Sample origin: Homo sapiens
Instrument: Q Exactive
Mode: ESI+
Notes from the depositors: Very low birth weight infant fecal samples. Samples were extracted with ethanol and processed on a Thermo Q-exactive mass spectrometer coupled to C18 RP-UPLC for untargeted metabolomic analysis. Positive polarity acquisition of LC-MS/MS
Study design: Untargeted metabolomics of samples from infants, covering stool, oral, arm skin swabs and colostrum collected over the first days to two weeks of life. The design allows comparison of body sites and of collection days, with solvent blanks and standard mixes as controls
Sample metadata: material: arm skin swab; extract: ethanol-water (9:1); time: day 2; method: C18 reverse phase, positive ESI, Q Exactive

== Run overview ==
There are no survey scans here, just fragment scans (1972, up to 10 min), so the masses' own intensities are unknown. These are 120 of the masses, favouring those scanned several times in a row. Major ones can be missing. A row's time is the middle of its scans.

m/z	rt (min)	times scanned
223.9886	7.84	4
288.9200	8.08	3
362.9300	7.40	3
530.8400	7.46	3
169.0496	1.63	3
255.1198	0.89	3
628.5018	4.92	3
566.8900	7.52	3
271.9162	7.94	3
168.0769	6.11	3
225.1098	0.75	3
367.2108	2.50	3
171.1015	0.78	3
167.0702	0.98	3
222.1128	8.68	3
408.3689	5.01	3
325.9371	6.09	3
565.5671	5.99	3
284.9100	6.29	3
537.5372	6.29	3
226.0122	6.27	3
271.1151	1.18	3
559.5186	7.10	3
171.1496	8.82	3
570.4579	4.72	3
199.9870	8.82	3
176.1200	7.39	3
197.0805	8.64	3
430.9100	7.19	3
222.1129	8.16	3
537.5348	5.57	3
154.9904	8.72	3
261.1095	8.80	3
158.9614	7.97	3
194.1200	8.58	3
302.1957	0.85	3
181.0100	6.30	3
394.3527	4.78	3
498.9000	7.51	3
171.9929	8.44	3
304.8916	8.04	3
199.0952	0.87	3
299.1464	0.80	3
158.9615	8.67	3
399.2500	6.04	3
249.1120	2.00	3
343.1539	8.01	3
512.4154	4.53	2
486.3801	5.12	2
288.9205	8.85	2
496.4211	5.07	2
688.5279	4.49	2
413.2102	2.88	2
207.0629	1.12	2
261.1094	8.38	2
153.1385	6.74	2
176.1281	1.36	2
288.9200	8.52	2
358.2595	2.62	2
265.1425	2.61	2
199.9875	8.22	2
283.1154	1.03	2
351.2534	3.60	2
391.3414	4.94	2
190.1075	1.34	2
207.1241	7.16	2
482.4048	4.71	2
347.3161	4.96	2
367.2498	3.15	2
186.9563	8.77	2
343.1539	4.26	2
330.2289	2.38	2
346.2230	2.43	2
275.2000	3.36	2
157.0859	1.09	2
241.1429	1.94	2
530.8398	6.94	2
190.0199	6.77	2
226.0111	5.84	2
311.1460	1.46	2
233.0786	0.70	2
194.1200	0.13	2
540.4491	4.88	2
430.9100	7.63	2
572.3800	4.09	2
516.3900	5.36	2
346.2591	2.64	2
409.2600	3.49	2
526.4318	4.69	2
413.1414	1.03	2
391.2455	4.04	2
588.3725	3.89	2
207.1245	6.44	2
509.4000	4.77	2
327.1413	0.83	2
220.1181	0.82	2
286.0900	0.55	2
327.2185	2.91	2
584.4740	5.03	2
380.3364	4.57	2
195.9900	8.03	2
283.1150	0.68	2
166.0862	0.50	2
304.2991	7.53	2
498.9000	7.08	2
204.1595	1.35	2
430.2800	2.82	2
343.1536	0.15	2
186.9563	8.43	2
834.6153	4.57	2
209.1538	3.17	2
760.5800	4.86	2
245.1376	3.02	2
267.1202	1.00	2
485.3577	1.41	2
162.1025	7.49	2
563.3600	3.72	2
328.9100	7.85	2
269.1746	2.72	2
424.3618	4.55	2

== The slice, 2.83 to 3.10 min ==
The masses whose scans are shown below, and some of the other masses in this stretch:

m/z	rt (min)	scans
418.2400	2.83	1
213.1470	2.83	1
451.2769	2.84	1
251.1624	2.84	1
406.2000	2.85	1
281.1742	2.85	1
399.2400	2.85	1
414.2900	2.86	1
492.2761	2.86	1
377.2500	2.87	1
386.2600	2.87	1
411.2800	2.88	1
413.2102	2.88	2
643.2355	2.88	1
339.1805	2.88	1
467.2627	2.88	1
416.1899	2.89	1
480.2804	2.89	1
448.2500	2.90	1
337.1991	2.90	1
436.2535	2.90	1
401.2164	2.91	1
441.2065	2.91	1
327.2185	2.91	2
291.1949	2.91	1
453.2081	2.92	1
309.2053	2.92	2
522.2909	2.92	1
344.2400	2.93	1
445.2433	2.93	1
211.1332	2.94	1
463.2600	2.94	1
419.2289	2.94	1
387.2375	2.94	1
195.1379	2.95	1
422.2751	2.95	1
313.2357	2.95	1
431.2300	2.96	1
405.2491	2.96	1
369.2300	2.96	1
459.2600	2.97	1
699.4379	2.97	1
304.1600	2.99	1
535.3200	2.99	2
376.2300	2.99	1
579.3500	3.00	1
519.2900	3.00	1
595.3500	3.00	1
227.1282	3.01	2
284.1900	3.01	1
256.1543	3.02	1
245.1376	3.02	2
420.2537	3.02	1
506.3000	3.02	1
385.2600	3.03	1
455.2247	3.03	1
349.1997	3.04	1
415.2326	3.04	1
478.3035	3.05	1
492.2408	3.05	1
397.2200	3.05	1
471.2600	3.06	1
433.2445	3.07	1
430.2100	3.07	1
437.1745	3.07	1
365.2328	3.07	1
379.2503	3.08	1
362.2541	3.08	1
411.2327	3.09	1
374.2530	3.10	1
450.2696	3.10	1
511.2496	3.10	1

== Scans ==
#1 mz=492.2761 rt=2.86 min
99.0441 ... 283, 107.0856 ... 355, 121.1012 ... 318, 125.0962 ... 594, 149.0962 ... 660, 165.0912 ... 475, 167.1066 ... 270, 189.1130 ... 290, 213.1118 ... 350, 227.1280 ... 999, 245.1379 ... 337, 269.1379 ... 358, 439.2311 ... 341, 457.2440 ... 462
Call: [M+NH4]+ of C23H38O10; best candidate, uncertain: O=C(OCCOCCOCCOCCOCCOCCOCCOCCO)c1ccccc1. A better scan would help confirm this. Estimated probability 0.55.
Peak assignments: 457.2440: C23H37O9+ (H2O + NH3 lost); 439.2311: C23H35O8+ (2 H2O + NH3 lost); 269.1379: C14H21O5+; 245.1379: C12H21O5+; 227.1280: C12H19O4+; 213.1118: C11H17O4+; 189.1130: C9H17O4+; 167.1066: C10H15O2+; 165.0912: C10H13O2+; 149.0962: C10H13O+; 121.1012: C9H13+; 107.0856: C8H11+; 99.0441: C5H7O2+
Candidates for C23H38O10 [M+NH4]+, with the chance of each: O=C(OCCOCCOCCOCCOCCOCCOCCOCCO)c1ccccc1 55%; none of these 45%

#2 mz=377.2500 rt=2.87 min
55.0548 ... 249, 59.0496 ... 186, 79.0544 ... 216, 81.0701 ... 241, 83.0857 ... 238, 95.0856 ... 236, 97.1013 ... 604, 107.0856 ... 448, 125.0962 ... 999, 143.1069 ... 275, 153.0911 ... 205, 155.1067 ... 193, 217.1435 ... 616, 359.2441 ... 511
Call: Tentative composition C19H37O7+.
Peak assignments: 359.2441: C19H35O6+ (H2O lost); 217.1435: C11H21O4+; 155.1067: C9H15O2+; 153.0911: C9H13O2+; 143.1069: C8H15O2+; 107.0856: C8H11+; 97.1013: C7H13+; 95.0856: C7H11+; 83.0857: C6H11+; 81.0701: C6H9+; 79.0544: C6H7+; 59.0496: C3H7O+; 55.0548: C4H7+

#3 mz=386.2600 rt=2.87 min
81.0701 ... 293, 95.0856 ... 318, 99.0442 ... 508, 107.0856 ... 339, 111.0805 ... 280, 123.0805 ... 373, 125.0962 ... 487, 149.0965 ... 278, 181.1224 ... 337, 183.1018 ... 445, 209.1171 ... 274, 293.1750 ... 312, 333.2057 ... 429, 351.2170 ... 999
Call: Fragments with one fitting formula: 107.0856 C8H11+, 95.0856 C7H11+, 81.0701 C6H9+.

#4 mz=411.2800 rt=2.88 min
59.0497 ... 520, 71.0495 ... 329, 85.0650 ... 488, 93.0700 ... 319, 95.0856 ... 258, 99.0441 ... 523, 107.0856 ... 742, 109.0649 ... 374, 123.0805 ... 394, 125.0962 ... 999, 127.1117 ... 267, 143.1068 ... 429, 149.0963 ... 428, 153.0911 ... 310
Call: Fragments with one fitting formula: 107.0856 C8H11+, 95.0856 C7H11+, 93.0700 C7H9+, 59.0497 C3H7O+.

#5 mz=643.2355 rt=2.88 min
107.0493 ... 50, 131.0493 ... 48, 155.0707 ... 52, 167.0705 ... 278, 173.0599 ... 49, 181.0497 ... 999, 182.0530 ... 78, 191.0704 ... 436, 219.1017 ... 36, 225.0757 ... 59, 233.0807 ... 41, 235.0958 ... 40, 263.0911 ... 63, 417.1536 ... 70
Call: Ion C33H39O13+, likely [M+H]+ of C33H38O13; structure open. Estimated probability 0.87. Likely class: Furanoid lignans.
Peak assignments: 417.1536: C22H25O8+; 263.0911: C14H15O5+; 233.0807: C13H13O4+; 225.0757: C11H13O5+; 191.0704: C11H11O3+; 181.0497: C9H9O4+; 173.0599: C11H9O2+; 167.0705: C9H11O3+; 155.0707: C8H11O3+; 131.0493: C9H7O+; 107.0493: C7H7O+

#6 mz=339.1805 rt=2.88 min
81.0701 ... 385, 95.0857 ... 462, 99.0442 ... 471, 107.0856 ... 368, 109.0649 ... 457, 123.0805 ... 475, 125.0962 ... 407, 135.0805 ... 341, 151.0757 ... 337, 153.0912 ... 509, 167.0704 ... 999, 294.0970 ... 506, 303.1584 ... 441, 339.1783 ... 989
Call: Tentative composition C18H27O6+. Estimated probability 0.60.
Peak assignments: 339.1783: precursor; 303.1584: C18H23O4+ (2 H2O lost); 167.0704: C9H11O3+; 153.0912: C9H13O2+; 151.0757: C9H11O2+; 135.0805: C9H11O+; 109.0649: C7H9O+; 107.0856: C8H11+; 99.0442: C5H7O2+; 95.0857: C7H11+; 81.0701: C6H9+

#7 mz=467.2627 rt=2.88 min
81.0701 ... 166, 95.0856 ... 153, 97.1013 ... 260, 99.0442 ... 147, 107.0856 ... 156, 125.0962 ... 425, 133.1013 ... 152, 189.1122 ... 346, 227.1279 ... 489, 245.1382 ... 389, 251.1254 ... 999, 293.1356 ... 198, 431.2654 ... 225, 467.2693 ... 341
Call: Fragments with one fitting formula: 133.1013 C10H13+, 107.0856 C8H11+, 97.1013 C7H13+, 95.0856 C7H11+, 81.0701 C6H9+.

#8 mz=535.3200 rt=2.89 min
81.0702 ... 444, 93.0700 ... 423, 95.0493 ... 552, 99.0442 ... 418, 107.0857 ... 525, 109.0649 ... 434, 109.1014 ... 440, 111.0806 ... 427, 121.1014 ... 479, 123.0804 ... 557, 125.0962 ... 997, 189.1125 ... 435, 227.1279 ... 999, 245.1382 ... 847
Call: Fragments with one fitting formula: 121.1014 C9H13+, 109.1014 C8H13+, 107.0857 C8H11+, 93.0700 C7H9+, 81.0702 C6H9+. Formula candidates: C30H48O6P+ 0.19.

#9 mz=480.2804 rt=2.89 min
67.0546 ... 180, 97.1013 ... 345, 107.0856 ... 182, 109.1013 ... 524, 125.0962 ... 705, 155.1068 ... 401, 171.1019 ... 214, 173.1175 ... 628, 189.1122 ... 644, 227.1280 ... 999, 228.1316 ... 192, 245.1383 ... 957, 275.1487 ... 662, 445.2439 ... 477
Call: Tentative composition C22H42NO10+.
Peak assignments: 445.2439: C22H37O9+ (H2O + NH3 lost); 275.1487: C13H23O6+; 245.1383: C12H21O5+; 227.1280: C12H19O4+; 189.1122: C9H17O4+; 173.1175: C9H17O3+; 171.1019: C9H15O3+; 155.1068: C9H15O2+; 109.1013: C8H13+; 107.0856: C8H11+; 97.1013: C7H13+; 67.0546: C5H7+

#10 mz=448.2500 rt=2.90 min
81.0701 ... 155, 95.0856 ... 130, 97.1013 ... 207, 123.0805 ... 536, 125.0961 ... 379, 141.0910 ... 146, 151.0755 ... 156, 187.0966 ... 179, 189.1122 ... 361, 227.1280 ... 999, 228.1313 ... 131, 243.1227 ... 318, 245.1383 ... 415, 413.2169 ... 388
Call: Tentative composition C21H38NO9+.
Peak assignments: 413.2169: C21H33O8+ (H2O + NH3 lost); 245.1383: C12H21O5+; 243.1227: C12H19O5+; 227.1280: C12H19O4+; 189.1122: C9H17O4+; 187.0966: C9H15O4+; 151.0755: C9H11O2+; 141.0910: C8H13O2+; 97.1013: C7H13+; 95.0856: C7H11+; 81.0701: C6H9+

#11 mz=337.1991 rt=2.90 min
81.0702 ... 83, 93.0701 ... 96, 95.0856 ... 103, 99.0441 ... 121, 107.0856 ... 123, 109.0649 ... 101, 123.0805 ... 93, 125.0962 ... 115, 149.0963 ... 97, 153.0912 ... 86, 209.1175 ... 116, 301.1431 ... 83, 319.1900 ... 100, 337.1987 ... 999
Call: Tentative composition C19H29O5+. A better scan would help confirm this. Estimated probability 0.74.
Peak assignments: 337.1987: precursor; 319.1900: C19H27O4+ (H2O lost); 209.1175: C12H17O3+; 153.0912: C9H13O2+; 149.0963: C10H13O+; 109.0649: C7H9O+; 107.0856: C8H11+; 99.0441: C5H7O2+; 95.0856: C7H11+; 93.0701: C7H9+; 81.0702: C6H9+

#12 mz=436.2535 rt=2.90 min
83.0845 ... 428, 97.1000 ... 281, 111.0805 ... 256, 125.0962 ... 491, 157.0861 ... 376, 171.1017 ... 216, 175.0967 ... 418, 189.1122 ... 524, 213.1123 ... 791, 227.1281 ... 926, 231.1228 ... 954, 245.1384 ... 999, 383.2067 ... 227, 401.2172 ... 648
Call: Tentative composition C20H38NO9+.
Peak assignments: 401.2172: C20H33O8+ (H2O + NH3 lost); 383.2067: C20H31O7+ (2 H2O + NH3 lost); 245.1384: C12H21O5+; 231.1228: C11H19O5+; 227.1281: C12H19O4+; 213.1123: C11H17O4+; 189.1122: C9H17O4+; 175.0967: C8H15O4+; 171.1017: C9H15O3+; 157.0861: C8H13O3+; 111.0805: C7H11O+; 83.0845: C6H11+

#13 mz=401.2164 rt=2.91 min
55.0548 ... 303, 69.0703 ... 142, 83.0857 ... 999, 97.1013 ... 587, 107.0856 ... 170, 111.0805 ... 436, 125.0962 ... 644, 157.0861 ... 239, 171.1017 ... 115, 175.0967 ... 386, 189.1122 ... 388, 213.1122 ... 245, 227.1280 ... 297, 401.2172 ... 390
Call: Tentative composition C20H33O8+. Estimated probability 0.70.
Peak assignments: 401.2172: precursor; 227.1280: C12H19O4+; 213.1122: C11H17O4+; 189.1122: C9H17O4+; 175.0967: C8H15O4+; 171.1017: C9H15O3+; 157.0861: C8H13O3+; 111.0805: C7H11O+; 107.0856: C8H11+; 97.1013: C7H13+; 83.0857: C6H11+; 69.0703: C5H9+; 55.0548: C4H7+

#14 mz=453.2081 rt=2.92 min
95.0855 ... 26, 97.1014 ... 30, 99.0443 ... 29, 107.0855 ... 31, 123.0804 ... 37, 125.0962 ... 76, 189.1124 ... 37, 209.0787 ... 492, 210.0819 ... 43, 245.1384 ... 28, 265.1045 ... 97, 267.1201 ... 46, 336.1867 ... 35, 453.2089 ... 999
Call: Ion C21H34NaO9+, likely [M+Na]+ of C21H34O9; structure open. Estimated probability 0.88.
Peak assignments: 453.2089: precursor; 267.1201: C12H20NaO5+; 265.1045: C12H18NaO5+; 245.1384: C12H21O5+; 209.0787: C9H14NaO4+; 189.1124: C9H17O4+; 107.0855: C8H11+; 99.0443: C5H7O2+; 97.1014: C7H13+; 95.0855: C7H11+

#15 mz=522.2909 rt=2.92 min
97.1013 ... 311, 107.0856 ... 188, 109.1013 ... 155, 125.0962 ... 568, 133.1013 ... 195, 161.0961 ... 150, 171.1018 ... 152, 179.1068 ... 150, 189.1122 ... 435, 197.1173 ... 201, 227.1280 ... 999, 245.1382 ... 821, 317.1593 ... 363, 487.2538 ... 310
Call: Tentative composition C24H44NO11+.
Peak assignments: 487.2538: C24H39O10+ (H2O + NH3 lost); 317.1593: C15H25O7+; 245.1382: C12H21O5+; 227.1280: C12H19O4+; 197.1173: C11H17O3+; 189.1122: C9H17O4+; 179.1068: C11H15O2+; 171.1018: C9H15O3+; 161.0961: C11H13O+; 133.1013: C10H13+; 109.1013: C8H13+; 107.0856: C8H11+; 97.1013: C7H13+

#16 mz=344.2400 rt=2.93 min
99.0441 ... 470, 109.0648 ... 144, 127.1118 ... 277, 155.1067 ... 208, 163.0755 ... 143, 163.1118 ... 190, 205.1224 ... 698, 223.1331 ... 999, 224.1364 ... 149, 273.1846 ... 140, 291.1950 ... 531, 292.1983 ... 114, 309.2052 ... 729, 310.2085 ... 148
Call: Unassigned.

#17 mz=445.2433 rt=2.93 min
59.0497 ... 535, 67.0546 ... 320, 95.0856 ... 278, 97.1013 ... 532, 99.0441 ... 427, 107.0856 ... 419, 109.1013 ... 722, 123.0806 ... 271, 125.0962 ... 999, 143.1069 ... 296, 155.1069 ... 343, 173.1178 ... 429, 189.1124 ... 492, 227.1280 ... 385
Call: Tentative composition C22H37O9+. Estimated probability 0.81.
Peak assignments: 227.1280: C12H19O4+; 189.1124: C9H17O4+; 173.1178: C9H17O3+; 155.1069: C9H15O2+; 143.1069: C8H15O2+; 109.1013: C8H13+; 107.0856: C8H11+; 99.0441: C5H7O2+; 97.1013: C7H13+; 95.0856: C7H11+; 67.0546: C5H7+; 59.0497: C3H7O+

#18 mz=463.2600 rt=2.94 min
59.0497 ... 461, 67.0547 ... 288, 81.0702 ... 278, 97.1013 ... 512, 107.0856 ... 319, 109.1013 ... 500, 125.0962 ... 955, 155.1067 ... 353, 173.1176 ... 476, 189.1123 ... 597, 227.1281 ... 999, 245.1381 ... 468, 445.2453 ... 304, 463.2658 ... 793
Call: Fragments with one fitting formula: 109.1013 C8H13+, 107.0856 C8H11+, 97.1013 C7H13+, 81.0702 C6H9+, 67.0547 C5H7+, 59.0497 C3H7O+.

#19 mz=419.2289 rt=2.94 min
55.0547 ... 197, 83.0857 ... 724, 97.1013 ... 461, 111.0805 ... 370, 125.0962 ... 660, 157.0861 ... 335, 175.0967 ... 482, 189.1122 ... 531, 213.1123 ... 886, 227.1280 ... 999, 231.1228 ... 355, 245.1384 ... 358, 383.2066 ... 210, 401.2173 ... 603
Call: Tentative composition C20H35O9+.
Peak assignments: 401.2173: C20H33O8+ (H2O lost); 383.2066: C20H31O7+ (2 H2O lost); 245.1384: C12H21O5+; 231.1228: C11H19O5+; 227.1280: C12H19O4+; 213.1123: C11H17O4+; 189.1122: C9H17O4+; 175.0967: C8H15O4+; 157.0861: C8H13O3+; 111.0805: C7H11O+; 97.1013: C7H13+; 83.0857: C6H11+; 55.0547: C4H7+

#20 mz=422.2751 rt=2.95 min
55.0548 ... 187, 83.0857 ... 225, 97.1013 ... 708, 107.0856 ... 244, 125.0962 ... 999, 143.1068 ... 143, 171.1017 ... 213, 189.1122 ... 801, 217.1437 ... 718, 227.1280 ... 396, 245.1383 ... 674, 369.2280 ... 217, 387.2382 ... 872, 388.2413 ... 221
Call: Tentative composition C20H40NO8+.
Peak assignments: 387.2382: C20H35O7+ (H2O + NH3 lost); 369.2280: C20H33O6+ (2 H2O + NH3 lost); 245.1383: C12H21O5+; 227.1280: C12H19O4+; 217.1437: C11H21O4+; 189.1122: C9H17O4+; 171.1017: C9H15O3+; 143.1068: C8H15O2+; 107.0856: C8H11+; 97.1013: C7H13+; 83.0857: C6H11+; 55.0548: C4H7+

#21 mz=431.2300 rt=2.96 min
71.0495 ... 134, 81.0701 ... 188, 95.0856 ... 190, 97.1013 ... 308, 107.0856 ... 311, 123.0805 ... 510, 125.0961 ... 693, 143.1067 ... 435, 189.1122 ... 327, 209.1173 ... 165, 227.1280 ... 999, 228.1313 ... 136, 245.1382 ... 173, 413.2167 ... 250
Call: Tentative composition C21H35O9+.
Peak assignments: 413.2167: C21H33O8+ (H2O lost); 245.1382: C12H21O5+; 227.1280: C12H19O4+; 209.1173: C12H17O3+; 189.1122: C9H17O4+; 143.1067: C8H15O2+; 107.0856: C8H11+; 97.1013: C7H13+; 95.0856: C7H11+; 81.0701: C6H9+; 71.0495: C4H7O+

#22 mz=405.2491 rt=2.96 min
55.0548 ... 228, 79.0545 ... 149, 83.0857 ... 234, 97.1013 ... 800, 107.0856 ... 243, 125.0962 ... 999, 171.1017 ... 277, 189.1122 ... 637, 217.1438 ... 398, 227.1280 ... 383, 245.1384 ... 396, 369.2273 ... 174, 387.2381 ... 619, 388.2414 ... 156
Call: Tentative composition C20H37O8+.
Peak assignments: 387.2381: C20H35O7+ (H2O lost); 369.2273: C20H33O6+ (2 H2O lost); 245.1384: C12H21O5+; 227.1280: C12H19O4+; 217.1438: C11H21O4+; 189.1122: C9H17O4+; 171.1017: C9H15O3+; 107.0856: C8H11+; 97.1013: C7H13+; 83.0857: C6H11+; 79.0545: C6H7+; 55.0548: C4H7+

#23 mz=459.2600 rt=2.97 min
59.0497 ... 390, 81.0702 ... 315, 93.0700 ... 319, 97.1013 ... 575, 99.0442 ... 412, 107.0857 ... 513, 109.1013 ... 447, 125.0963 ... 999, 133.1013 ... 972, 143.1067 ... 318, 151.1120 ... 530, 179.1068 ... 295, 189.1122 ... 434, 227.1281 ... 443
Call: Tentative composition C23H39O9+. Estimated probability 0.83.
Peak assignments: 227.1281: C12H19O4+; 189.1122: C9H17O4+; 179.1068: C11H15O2+; 151.1120: C10H15O+; 143.1067: C8H15O2+; 133.1013: C10H13+; 109.1013: C8H13+; 107.0857: C8H11+; 99.0442: C5H7O2+; 97.1013: C7H13+; 93.0700: C7H9+; 81.0702: C6H9+; 59.0497: C3H7O+

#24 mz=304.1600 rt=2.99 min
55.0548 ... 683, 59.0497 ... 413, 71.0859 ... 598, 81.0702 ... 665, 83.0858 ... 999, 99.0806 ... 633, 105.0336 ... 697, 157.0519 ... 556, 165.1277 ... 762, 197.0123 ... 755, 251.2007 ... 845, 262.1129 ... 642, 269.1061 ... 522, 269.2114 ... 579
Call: Mass differences fit C3H6 to 262.1129. Fragments with one fitting formula: 83.0858 C6H11+, 81.0702 C6H9+, 71.0859 C5H11+, 59.0497 C3H7O+, 55.0548 C4H7+.

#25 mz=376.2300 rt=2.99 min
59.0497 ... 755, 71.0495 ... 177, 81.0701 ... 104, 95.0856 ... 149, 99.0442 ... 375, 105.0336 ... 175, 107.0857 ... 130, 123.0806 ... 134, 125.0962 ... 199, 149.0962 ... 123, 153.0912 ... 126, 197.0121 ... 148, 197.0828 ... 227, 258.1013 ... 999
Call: Tentative composition C18H34NO7+. A better scan would help confirm this. Estimated probability 0.76.
Peak assignments: 197.0828: C13H11NO+•; 153.0912: C9H13O2+; 149.0962: C10H13O+; 107.0857: C8H11+; 105.0336: C7H5O+; 99.0442: C5H7O2+; 95.0856: C7H11+; 81.0701: C6H9+; 71.0495: C4H7O+; 59.0497: C3H7O+

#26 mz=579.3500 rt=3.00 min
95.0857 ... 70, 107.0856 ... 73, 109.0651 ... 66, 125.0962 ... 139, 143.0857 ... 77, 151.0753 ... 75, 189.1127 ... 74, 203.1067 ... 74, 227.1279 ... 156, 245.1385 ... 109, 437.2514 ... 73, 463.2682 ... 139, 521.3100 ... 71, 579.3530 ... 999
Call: Fragments with one fitting formula: 143.0857 C11H11+, 107.0856 C8H11+, 95.0857 C7H11+. Formula candidates: C32H51O9+ 0.17.

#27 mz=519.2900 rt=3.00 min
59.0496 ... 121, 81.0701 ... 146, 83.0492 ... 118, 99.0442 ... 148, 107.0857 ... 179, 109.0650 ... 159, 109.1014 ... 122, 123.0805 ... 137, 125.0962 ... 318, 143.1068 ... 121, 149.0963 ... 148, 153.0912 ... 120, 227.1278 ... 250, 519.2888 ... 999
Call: Fragments with one fitting formula: 109.1014 C8H13+, 107.0857 C8H11+, 81.0701 C6H9+, 59.0496 C3H7O+. Formula candidates: C24H43N2O10+ 0.10.

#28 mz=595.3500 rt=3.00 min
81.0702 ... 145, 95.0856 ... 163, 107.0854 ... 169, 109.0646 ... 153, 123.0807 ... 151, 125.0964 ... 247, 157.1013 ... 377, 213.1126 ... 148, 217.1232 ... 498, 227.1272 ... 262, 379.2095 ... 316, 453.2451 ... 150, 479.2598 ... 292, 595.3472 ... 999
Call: Tentative composition C30H52NaO10+. A better scan would help confirm this. Estimated probability 0.66.
Peak assignments: 595.3472: precursor; 479.2598: C24H40NaO8+; 453.2451: C22H38NaO8+; 227.1272: C12H19O4+; 217.1232: C14H17O2+; 213.1126: C11H17O4+; 157.1013: C12H13+; 109.0646: C7H9O+; 107.0854: C8H11+; 95.0856: C7H11+; 81.0702: C6H9+

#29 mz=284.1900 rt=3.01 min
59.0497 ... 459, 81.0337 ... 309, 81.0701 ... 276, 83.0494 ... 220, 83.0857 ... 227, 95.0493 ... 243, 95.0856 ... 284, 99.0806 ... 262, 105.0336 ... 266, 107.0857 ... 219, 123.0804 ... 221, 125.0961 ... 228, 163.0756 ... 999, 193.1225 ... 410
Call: Fragments with one fitting formula: 107.0857 C8H11+, 95.0856 C7H11+, 83.0857 C6H11+, 81.0701 C6H9+, 59.0497 C3H7O+.

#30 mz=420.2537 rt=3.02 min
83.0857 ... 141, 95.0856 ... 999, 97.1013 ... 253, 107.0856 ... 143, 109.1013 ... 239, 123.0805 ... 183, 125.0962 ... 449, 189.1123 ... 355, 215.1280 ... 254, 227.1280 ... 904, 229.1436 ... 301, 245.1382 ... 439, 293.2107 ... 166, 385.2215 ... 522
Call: Fragments with one fitting formula: 109.1013 C8H13+, 107.0856 C8H11+, 97.1013 C7H13+, 95.0856 C7H11+, 83.0857 C6H11+.

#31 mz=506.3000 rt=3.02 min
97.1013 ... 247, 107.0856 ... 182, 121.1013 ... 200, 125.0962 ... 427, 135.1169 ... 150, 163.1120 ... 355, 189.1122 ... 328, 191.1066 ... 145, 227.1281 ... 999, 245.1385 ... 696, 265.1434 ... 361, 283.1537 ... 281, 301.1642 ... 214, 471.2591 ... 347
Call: Tentative composition C24H44NO10+. Estimated probability 0.81.
Peak assignments: 471.2591: C24H39O9+ (H2O + NH3 lost); 301.1642: C15H25O6+; 283.1537: C15H23O5+; 265.1434: C15H21O4+; 245.1385: C12H21O5+; 227.1281: C12H19O4+; 191.1066: C12H15O2+; 189.1122: C9H17O4+; 163.1120: C11H15O+; 135.1169: C10H15+; 121.1013: C9H13+; 107.0856: C8H11+; 97.1013: C7H13+

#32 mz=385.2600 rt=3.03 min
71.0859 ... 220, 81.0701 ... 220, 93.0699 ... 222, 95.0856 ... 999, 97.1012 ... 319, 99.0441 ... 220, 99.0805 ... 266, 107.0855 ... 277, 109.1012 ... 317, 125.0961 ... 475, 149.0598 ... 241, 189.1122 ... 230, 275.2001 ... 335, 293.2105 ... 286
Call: Tentative composition C21H37O6+. Estimated probability 0.56.
Peak assignments: 293.2105: C18H29O3+ (C3H8O3 lost); 275.2001: C18H27O2+; 189.1122: C9H17O4+; 149.0598: C9H9O2+; 109.1012: C8H13+; 107.0855: C8H11+; 99.0805: C6H11O+; 99.0441: C5H7O2+; 97.1012: C7H13+; 95.0856: C7H11+; 93.0699: C7H9+; 81.0701: C6H9+; 71.0859: C5H11+

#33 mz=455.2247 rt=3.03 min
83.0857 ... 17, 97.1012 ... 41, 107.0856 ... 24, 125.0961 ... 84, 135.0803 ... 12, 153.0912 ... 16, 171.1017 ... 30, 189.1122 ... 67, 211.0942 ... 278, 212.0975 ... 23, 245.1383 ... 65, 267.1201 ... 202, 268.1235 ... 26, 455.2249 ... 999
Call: Tentative composition C21H36NaO9+.
Peak assignments: 455.2249: precursor; 267.1201: C12H20NaO5+; 245.1383: C12H21O5+; 211.0942: C9H16NaO4+; 189.1122: C9H17O4+; 171.1017: C9H15O3+; 153.0912: C9H13O2+; 135.0803: C9H11O+; 107.0856: C8H11+; 97.1012: C7H13+; 83.0857: C6H11+

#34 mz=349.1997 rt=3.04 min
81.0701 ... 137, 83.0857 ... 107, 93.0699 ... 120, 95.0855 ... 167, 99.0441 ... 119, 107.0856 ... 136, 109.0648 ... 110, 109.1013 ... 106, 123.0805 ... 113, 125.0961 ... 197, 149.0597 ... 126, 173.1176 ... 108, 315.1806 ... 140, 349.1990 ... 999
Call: Tentative composition C18H30NaO5+. Estimated probability 0.75.
Peak assignments: 349.1990: precursor; 173.1176: C9H17O3+; 149.0597: C9H9O2+; 109.1013: C8H13+; 109.0648: C7H9O+; 107.0856: C8H11+; 99.0441: C5H7O2+; 95.0855: C7H11+; 93.0699: C7H9+; 83.0857: C6H11+; 81.0701: C6H9+

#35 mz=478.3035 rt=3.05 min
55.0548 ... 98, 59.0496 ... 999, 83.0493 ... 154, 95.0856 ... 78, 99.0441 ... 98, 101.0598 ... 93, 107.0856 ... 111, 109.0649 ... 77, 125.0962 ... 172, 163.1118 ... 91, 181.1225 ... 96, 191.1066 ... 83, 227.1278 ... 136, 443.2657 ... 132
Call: Ion C23H44NO9+, likely [M+NH4]+ of C23H40O9; structure open. Estimated probability 0.87.
Peak assignments: 443.2657: C23H39O8+ (H2O + NH3 lost); 227.1278: C12H19O4+; 191.1066: C12H15O2+; 181.1225: C11H17O2+; 163.1118: C11H15O+; 109.0649: C7H9O+; 107.0856: C8H11+; 101.0598: C5H9O2+; 99.0441: C5H7O2+; 95.0856: C7H11+; 83.0493: C5H7O+; 59.0496: C3H7O+; 55.0548: C4H7+

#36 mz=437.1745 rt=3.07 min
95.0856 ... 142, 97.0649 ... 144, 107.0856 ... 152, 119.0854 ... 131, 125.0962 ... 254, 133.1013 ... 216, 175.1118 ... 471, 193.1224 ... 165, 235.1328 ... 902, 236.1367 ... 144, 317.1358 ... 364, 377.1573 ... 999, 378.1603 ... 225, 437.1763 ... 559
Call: Ion C20H30NaO9+, likely [M+Na]+ of C20H30O9; structure open. Estimated probability 0.92. Likely class: Carboxylic acids and derivatives.
Peak assignments: 437.1763: precursor; 377.1573: C18H26NaO7+ (C2H4O2 lost); 317.1358: C16H22NaO5+; 235.1328: C14H19O3+; 193.1224: C12H17O2+; 175.1118: C12H15O+; 133.1013: C10H13+; 119.0854: C9H11+; 107.0856: C8H11+; 97.0649: C6H9O+; 95.0856: C7H11+
Candidates for C20H30O9 [M+Na]+, with the chance of each: C=C(CCOC(C)=O)CC1CC(OC(C)=O)C(OC(C)=O)C(CCOC(C)=O)O1 11%; CC(=O)OC(C)CC(CC(CC1CC2CC(CC(=O)O2)O1)OC(C)=O)OC(C)=O (in silico) 9%; CC(=O)OC(C)CC(CC(CC1CC(OC(C)=O)C=CO1)OC(C)=O)OC(C)=O (in silico) 5%; C=CC(CC(COC(C)=O)OC(C)=O)OC(C=C)CC(COC(C)=O)OC(C)=O 4%; none of these 71%

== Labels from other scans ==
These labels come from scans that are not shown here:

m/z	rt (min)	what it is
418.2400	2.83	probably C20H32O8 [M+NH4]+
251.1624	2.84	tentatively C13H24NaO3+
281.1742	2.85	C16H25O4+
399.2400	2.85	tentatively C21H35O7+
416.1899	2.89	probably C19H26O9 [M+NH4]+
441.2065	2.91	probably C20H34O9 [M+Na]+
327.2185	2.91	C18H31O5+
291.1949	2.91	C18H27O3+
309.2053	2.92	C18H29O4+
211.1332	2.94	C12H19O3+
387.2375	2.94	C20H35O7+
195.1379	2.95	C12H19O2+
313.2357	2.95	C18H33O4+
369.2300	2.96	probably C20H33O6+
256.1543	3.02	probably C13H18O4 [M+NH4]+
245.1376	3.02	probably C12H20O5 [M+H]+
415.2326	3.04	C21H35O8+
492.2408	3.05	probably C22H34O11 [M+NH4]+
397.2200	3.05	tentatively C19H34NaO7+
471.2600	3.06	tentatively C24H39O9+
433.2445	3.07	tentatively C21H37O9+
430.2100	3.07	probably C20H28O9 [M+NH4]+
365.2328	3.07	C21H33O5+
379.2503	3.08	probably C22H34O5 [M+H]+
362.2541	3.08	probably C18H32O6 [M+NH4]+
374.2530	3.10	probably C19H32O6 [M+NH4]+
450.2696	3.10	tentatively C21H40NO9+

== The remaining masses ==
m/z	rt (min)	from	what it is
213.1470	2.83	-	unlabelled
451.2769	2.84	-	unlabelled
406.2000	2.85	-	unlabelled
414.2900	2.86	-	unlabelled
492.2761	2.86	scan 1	tentatively O=C(OCCOCCOCCOCCOCCOCCOCCOCCO)c1ccccc1, C23H38O10 [M+NH4]+, usually a lab contaminant
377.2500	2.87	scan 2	tentatively C19H37O7+
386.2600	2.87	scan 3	unlabelled
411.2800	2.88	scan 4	unlabelled
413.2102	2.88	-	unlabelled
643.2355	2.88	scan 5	probably C33H38O13 [M+H]+
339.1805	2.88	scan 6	tentatively C18H27O6+
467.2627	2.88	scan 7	unlabelled
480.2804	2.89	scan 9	tentatively C22H42NO10+
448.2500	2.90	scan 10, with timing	probably [M+NH4]+ of the molecule that gives 453.2081 (C21H34O9)
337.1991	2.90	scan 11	tentatively C19H29O5+
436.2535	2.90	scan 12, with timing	probably [M+NH4]+ of the molecule that gives 441.2065 (C20H34O9)
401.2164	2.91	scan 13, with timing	probably [M+H-H2O]+ of the molecule that gives 441.2065 (C20H34O9)
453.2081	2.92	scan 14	probably C21H34O9 [M+Na]+
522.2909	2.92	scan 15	tentatively C24H44NO11+
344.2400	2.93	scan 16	unlabelled
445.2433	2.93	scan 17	tentatively C22H37O9+
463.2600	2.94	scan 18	unlabelled
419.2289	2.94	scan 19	tentatively C20H35O9+
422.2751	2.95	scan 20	tentatively C20H40NO8+
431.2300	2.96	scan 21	tentatively C21H35O9+
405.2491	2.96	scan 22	tentatively C20H37O8+
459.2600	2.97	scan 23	tentatively C23H39O9+
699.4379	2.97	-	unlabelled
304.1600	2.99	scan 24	unlabelled
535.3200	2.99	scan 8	unlabelled
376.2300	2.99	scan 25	tentatively C18H34NO7+
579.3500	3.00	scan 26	unlabelled
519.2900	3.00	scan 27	unlabelled
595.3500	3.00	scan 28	tentatively C30H52NaO10+
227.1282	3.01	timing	probably [M+H-H2O]+ of the molecule that gives 245.1376 (C12H20O5)
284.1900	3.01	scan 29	unlabelled
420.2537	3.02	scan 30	unlabelled
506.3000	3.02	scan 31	tentatively C24H44NO10+
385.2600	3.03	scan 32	tentatively C21H37O6+
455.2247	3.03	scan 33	tentatively C21H36NaO9+
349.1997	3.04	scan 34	tentatively C18H30NaO5+
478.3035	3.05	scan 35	probably C23H40O9 [M+NH4]+
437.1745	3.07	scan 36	probably C20H30O9 [M+Na]+
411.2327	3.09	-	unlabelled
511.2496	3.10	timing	probably [2M+Na]+ of the molecule that gives 245.1376 (C12H20O5)

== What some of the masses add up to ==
- At 2.91 min, 3 masses probably come from one molecule, C20H34O9: 441.2065 [M+Na]+, 436.2535 [M+NH4]+ and 401.2164 [M+H-H2O]+.
- At 2.92 min, 2 masses probably come from one molecule, C21H34O9: 453.2081 [M+Na]+ and 448.2500 [M+NH4]+.
- At 3.02 min, 3 masses probably come from one molecule, C12H20O5: 245.1376 [M+H]+, 227.1282 [M+H-H2O]+ and 511.2496 [2M+Na]+.